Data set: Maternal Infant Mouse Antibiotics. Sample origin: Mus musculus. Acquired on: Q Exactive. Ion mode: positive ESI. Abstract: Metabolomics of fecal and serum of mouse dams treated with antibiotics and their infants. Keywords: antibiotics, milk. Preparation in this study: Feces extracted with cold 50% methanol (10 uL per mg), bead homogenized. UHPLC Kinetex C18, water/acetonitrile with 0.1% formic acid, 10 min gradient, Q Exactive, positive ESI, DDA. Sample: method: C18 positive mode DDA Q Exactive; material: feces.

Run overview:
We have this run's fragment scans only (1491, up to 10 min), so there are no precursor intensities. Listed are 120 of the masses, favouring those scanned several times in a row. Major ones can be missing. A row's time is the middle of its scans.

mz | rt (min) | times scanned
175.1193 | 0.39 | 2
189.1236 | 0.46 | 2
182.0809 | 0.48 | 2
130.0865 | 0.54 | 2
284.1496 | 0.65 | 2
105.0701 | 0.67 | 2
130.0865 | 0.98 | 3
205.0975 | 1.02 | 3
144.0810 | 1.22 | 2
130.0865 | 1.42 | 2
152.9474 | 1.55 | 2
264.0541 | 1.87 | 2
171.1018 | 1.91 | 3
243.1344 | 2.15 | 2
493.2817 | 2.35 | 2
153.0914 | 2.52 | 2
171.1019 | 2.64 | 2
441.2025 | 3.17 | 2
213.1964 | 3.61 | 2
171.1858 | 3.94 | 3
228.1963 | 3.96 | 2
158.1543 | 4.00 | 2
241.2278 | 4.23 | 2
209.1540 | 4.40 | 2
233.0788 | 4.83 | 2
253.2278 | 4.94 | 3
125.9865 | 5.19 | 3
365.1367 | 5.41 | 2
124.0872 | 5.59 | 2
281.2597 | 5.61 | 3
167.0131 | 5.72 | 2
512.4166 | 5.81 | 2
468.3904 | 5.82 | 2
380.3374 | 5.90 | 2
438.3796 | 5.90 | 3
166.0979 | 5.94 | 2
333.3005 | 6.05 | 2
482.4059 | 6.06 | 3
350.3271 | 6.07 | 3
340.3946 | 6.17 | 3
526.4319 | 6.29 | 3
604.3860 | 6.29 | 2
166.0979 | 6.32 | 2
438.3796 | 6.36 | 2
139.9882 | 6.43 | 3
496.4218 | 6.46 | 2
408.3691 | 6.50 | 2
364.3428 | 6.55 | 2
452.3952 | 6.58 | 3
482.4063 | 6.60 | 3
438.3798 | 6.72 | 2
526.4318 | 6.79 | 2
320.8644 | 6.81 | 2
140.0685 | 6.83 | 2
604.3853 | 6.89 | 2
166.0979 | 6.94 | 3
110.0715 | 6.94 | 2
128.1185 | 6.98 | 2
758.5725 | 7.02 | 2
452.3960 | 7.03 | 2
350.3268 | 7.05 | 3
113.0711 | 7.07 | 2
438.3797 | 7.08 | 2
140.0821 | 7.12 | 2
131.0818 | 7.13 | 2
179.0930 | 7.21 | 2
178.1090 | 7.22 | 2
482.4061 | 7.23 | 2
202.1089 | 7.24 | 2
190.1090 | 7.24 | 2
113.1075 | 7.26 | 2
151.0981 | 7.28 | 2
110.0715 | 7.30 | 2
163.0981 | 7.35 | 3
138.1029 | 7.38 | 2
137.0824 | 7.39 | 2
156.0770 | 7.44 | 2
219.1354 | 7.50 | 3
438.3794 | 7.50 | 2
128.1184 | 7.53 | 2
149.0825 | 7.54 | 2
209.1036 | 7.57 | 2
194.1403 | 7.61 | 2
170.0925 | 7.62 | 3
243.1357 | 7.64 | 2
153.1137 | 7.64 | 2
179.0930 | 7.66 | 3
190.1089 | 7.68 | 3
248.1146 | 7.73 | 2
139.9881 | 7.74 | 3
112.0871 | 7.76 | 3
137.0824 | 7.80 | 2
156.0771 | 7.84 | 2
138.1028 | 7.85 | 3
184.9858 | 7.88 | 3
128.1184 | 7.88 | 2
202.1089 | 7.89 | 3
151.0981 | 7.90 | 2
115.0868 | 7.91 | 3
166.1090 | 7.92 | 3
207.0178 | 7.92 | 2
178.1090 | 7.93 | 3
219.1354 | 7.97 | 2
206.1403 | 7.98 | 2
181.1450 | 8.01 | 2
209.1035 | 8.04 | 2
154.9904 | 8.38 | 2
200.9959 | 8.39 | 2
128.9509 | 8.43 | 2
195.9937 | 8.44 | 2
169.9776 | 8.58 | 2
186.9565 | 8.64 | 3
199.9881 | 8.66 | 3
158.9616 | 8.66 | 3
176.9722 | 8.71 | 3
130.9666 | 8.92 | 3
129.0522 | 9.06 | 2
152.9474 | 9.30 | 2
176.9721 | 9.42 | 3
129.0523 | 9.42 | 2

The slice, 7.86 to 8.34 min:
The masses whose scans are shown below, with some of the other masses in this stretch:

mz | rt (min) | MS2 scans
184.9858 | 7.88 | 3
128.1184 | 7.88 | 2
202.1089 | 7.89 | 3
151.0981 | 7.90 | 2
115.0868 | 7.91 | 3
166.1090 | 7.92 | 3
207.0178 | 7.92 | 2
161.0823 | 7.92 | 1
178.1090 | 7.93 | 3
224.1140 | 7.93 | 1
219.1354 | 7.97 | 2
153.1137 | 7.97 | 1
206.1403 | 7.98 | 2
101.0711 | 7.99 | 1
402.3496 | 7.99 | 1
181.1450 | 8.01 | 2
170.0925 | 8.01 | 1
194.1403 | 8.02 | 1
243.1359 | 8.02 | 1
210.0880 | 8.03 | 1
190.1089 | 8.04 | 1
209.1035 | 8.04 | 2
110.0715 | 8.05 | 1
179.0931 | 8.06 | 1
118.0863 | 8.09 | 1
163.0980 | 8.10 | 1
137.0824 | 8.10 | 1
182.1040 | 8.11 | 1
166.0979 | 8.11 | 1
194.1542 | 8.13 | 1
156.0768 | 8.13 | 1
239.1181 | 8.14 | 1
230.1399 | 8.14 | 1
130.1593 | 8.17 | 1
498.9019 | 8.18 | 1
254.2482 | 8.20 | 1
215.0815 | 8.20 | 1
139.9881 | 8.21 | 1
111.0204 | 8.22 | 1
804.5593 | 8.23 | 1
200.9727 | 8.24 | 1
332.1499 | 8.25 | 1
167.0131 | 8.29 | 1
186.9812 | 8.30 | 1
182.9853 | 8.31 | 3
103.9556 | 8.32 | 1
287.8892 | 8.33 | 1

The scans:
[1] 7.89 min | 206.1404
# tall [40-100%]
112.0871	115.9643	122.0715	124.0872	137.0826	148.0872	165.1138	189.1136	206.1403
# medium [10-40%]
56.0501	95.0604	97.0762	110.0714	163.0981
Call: Ion formula probably C10H16N5+.
Peaks:
- m/z 56.0501 C3H6N+
- m/z 95.0604 C5H7N2+
- m/z 97.0762 C5H9N2+
- m/z 110.0714 C5H8N3+ (loss of C5H8N2)
- m/z 112.0871 C5H10N3+ (loss of C5H6N2)
- m/z 122.0715 C6H8N3+ (loss of C4H8N2)
- m/z 124.0872 C6H10N3+ (loss of C4H6N2)
- m/z 137.0826 C6H9N4+ (loss of C4H7N)
- m/z 148.0872 C8H10N3+ (loss of C2H6N2)
- m/z 163.0981 C8H11N4+ (loss of C2H5N)
- m/z 165.1138 C8H13N4+ (loss of C2H3N)
- m/z 189.1136 C10H13N4+ (loss of NH3)
- m/z 206.1403 C10H16N5+ (precursor)

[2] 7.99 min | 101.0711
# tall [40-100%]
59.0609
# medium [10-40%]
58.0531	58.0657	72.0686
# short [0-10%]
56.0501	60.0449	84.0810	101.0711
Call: Ion C4H9N2O+, likely [M+H]+ of C4H8N2O; structure open.
Peaks:
- m/z 56.0501 C3H6N+ (loss of CH3NO)
- m/z 58.0657 C3H8N+ (loss of HNCO)
- m/z 59.0609 C2H7N2+ (loss of C2H2O)
- m/z 60.0449 C2H6NO+ (loss of C2H3N)
- m/z 101.0711 C4H9N2O+ (precursor)

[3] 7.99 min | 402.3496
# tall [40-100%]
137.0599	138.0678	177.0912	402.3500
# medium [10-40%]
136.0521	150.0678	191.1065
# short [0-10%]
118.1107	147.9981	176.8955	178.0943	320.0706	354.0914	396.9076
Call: Low-mass fragments fit 137.0599 C8H9O2+. No formula scored well. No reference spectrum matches.

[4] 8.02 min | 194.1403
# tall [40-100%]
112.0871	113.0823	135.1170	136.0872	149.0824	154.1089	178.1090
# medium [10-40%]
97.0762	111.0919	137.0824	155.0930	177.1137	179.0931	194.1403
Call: Ion formula probably C9H16N5+.
Peaks:
- m/z 97.0762 C5H9N2+ (loss of C4H7N3)
- m/z 111.0919 C6H11N2+ (loss of C3H5N3)
- m/z 112.0871 C5H10N3+ (loss of C4H6N2)
- m/z 113.0823 C4H9N4+ (loss of C5H7N)
- m/z 136.0872 C7H10N3+ (loss of C2H6N2)
- m/z 137.0824 C6H9N4+ (loss of C3H7N)
- m/z 149.0824 C7H9N4+ (loss of C2H7N)
- m/z 154.1089 C6H12N5+ (loss of C3H4)
- m/z 178.1090 C8H12N5+ (loss of CH4)
- m/z 194.1403 C9H16N5+ (precursor)

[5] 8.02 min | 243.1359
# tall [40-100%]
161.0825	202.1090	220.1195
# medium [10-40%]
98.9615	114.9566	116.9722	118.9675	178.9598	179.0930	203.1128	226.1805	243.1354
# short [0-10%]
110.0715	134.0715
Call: Ion formula C12H15N6+; adduct and structure open. Another ion of the same compound would help confirm this.

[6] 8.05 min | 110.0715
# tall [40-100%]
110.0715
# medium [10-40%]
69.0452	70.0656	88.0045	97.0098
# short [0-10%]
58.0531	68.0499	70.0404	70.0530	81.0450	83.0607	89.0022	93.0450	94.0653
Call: Ion formula C5H8N3+; adduct and structure open.
Peaks:
- m/z 68.0499 C4H6N+ (loss of CH2N2)
- m/z 69.0452 C3H5N2+ (loss of C2H3N)
- m/z 70.0656 C4H8N+ (loss of CN2)
- m/z 81.0450 C4H5N2+ (loss of CH3N)
- m/z 83.0607 C4H7N2+ (loss of HCN)
- m/z 93.0450 C5H5N2+ (loss of NH3)
- m/z 110.0715 C5H8N3+ (precursor)

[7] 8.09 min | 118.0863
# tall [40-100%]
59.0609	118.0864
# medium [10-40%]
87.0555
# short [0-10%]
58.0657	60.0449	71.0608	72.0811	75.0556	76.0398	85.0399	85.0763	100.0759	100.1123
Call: Ion formula C5H12NO2+; adduct and structure open.

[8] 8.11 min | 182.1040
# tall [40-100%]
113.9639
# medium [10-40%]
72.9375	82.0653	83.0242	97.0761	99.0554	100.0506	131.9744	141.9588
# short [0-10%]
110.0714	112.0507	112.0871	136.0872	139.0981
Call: Ion formula probably C7H12N5O+. Some main peaks are unassigned, so the spectrum may be mixed.

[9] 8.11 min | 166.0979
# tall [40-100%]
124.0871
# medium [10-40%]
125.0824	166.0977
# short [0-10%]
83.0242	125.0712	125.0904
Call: Ion C8H12N3O+, likely [M+H]+ of C8H11N3O; structure open.
Peaks:
- m/z 83.0242 C3H3N2O+ (loss of C5H9N)
- m/z 124.0871 C6H10N3+ (loss of C2H2O)
- m/z 125.0712 C6H9N2O+ (loss of C2H3N)
- m/z 166.0977 C8H12N3O+ (precursor)
Possible structures for C8H11N3O [M+H]+ (probability):
- N-(2,5-dimethylpyrimidin-4-yl)acetamide, CC(=O)Nc1nc(C)ncc1C (in silico): 9%
- CC(=O)Nc1cnc(C)nc1C (in silico): 4%
- CC(=O)Nc1nc(C)cnc1C (in silico): 4%
- none of these: 83%

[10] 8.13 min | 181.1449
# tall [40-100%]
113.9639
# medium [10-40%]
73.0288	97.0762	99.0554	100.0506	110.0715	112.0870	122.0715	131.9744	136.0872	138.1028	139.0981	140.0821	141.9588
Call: Ion formula probably C9H17N4+. This spectrum alone may not be enough to confirm it.

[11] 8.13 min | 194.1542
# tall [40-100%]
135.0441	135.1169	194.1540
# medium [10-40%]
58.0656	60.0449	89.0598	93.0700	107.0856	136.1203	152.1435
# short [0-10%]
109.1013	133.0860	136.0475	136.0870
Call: Ion C12H20NO+, likely [M+H]+ of C12H19NO; structure open.
Peaks:
- m/z 58.0656 C3H8N+
- m/z 60.0449 C2H6NO+
- m/z 93.0700 C7H9+
- m/z 107.0856 C8H11+ (loss of C4H9NO)
- m/z 109.1013 C8H13+ (loss of C4H7NO)
- m/z 135.1169 C10H15+ (loss of C2H5NO)
- m/z 152.1435 C10H18N+ (loss of C2H2O)
- m/z 194.1540 C12H20NO+ (precursor)
Possible structures for C12H19NO [M+H]+ (probability):
- N-(1-adamantyl)acetamide, CC(=O)NC12CC3CC(CC(C3)C1)C2: 6%
- N-(4,7,7-trimethyl-3-bicyclo[4.1.0]hept-4-enyl)acetamide, CC(=O)NC1CC2C(C=C1C)C2(C)C: 4%
- none of these: 90%

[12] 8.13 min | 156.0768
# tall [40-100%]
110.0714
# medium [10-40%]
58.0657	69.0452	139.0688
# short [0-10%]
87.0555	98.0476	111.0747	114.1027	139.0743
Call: [M+H]+ of C6H9N3O2; best candidate, uncertain: histidine, NC(Cc1c[nH]cn1)C(=O)O.
Peaks:
- m/z 58.0657 C3H8N+ (loss of C3H2N2O2)
- m/z 69.0452 C3H5N2+ (loss of C3H5NO2)
- m/z 87.0555 C3H7N2O+ (loss of C3H3NO)
- m/z 110.0714 C5H8N3+ (loss of CH2O2)
Possible structures for C6H9N3O2 [M+H]+ (probability):
- histidine, NC(Cc1c[nH]cn1)C(=O)O: 55%
- none of these: 45%

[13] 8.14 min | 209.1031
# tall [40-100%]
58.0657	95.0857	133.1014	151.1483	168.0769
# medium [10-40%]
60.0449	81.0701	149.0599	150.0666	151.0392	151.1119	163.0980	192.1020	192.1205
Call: Ion formula C9H13N4O2+; adduct and structure open. A better scan would help confirm this.
Peaks:
- m/z 58.0657 C3H8N+
- m/z 60.0449 C2H6NO+
- m/z 81.0701 C6H9+
- m/z 95.0857 C7H11+
- m/z 150.0666 C7H8N3O+ (loss of C2H5NO)
- m/z 163.0980 C8H11N4+ (loss of CH2O2)
- m/z 168.0769 C7H10N3O2+ (loss of C2H3N)

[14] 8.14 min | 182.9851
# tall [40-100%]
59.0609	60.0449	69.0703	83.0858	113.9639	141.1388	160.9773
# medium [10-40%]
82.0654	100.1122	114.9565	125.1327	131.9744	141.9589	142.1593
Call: Reads as inorganic or metal-containing ion. A better scan would help confirm this.

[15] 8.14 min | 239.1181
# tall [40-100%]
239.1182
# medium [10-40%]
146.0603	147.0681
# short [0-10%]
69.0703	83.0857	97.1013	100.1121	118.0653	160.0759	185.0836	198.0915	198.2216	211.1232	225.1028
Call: Ion formula probably C15H15N2O+.
Peaks:
- m/z 69.0703 C5H9+
- m/z 118.0653 C8H8N+
- m/z 146.0603 C9H8NO+ (loss of C6H7N)
- m/z 147.0681 C9H9NO+•
- m/z 160.0759 C10H10NO+ (loss of C5H5N)
- m/z 185.0836 C12H11NO+•
- m/z 198.0915 C13H12NO+ (loss of C2H3N)
- m/z 211.1232 C14H15N2+ (loss of CO)
- m/z 225.1028 C14H13N2O+ (loss of CH2)
- m/z 239.1182 C15H15N2O+ (precursor)

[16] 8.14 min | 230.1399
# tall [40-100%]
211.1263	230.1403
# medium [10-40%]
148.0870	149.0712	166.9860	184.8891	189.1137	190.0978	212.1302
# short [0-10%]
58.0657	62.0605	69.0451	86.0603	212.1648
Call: Ion formula probably C12H16N5+. This spectrum alone may not be enough to confirm it.

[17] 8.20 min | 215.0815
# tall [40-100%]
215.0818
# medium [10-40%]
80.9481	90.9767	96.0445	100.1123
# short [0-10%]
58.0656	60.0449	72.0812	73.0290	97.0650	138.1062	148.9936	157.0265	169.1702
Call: Low-mass fragments fit 97.0650 C6H9O+, 96.0445 C5H6NO+, 73.0290 C3H5O2+, 72.0812 C4H10N+, 60.0449 C2H6NO+, 58.0656 C3H8N+. No formula scored well. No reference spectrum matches.

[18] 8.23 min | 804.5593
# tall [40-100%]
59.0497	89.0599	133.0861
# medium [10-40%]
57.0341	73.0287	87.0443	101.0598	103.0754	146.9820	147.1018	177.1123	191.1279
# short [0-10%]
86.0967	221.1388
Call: Low-mass fragments fit 147.1018 C7H15O3+, 133.0861 C6H13O3+, 103.0754 C5H11O2+, 101.0598 C5H9O2+, 89.0599 C4H9O2+, 87.0443 C4H7O2+, 86.0967 C5H12N+, 73.0287 C3H5O2+, 59.0497 C3H7O+. No formula scored well. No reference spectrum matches.

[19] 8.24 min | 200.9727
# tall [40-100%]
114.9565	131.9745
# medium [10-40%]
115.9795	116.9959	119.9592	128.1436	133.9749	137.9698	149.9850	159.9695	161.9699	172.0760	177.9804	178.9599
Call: Reads as inorganic or metal-containing ion.

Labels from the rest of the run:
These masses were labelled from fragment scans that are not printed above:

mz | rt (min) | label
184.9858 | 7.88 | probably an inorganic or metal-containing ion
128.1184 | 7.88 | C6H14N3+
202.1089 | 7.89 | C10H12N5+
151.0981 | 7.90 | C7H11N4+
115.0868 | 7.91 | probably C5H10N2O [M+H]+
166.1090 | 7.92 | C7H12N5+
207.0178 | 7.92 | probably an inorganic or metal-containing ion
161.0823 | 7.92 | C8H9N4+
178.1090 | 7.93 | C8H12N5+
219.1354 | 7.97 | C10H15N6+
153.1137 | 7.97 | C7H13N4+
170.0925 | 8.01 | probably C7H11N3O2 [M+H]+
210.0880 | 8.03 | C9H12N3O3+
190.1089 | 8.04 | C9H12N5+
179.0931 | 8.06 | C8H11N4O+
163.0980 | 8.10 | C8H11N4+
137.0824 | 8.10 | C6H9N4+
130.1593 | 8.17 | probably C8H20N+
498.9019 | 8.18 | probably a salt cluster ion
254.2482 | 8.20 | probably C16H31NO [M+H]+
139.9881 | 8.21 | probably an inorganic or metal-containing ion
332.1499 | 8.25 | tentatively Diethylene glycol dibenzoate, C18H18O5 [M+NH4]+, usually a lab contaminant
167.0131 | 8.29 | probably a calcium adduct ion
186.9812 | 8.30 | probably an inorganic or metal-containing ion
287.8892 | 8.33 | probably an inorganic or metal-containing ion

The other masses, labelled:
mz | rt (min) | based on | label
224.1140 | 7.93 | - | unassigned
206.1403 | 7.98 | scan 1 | tentatively C10H16N5+
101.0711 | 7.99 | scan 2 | probably C4H8N2O [M+H]+
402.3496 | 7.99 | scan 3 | unassigned
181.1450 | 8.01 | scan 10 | tentatively C9H17N4+
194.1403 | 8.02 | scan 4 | tentatively C9H16N5+
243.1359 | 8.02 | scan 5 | probably C12H15N6+
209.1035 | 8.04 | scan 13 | probably C9H13N4O2+
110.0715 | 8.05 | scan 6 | C5H8N3+
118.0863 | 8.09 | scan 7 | probably C5H12NO2+
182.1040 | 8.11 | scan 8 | tentatively C7H12N5O+ (the spectrum may be mixed)
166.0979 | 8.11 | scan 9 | probably C8H11N3O [M+H]+
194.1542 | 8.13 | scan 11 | probably C12H19NO [M+H]+
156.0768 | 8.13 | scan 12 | tentatively histidine, C6H9N3O2 [M+H]+
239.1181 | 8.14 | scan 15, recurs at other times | tentatively C15H15N2O+ (perhaps background, or a peak's tail)
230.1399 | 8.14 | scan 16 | tentatively C12H16N5+
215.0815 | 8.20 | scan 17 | unassigned
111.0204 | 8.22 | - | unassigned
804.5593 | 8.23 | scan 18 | unassigned
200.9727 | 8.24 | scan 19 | probably an inorganic or metal-containing ion
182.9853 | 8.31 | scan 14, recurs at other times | probably an inorganic or metal-containing ion (perhaps background, or a peak's tail)
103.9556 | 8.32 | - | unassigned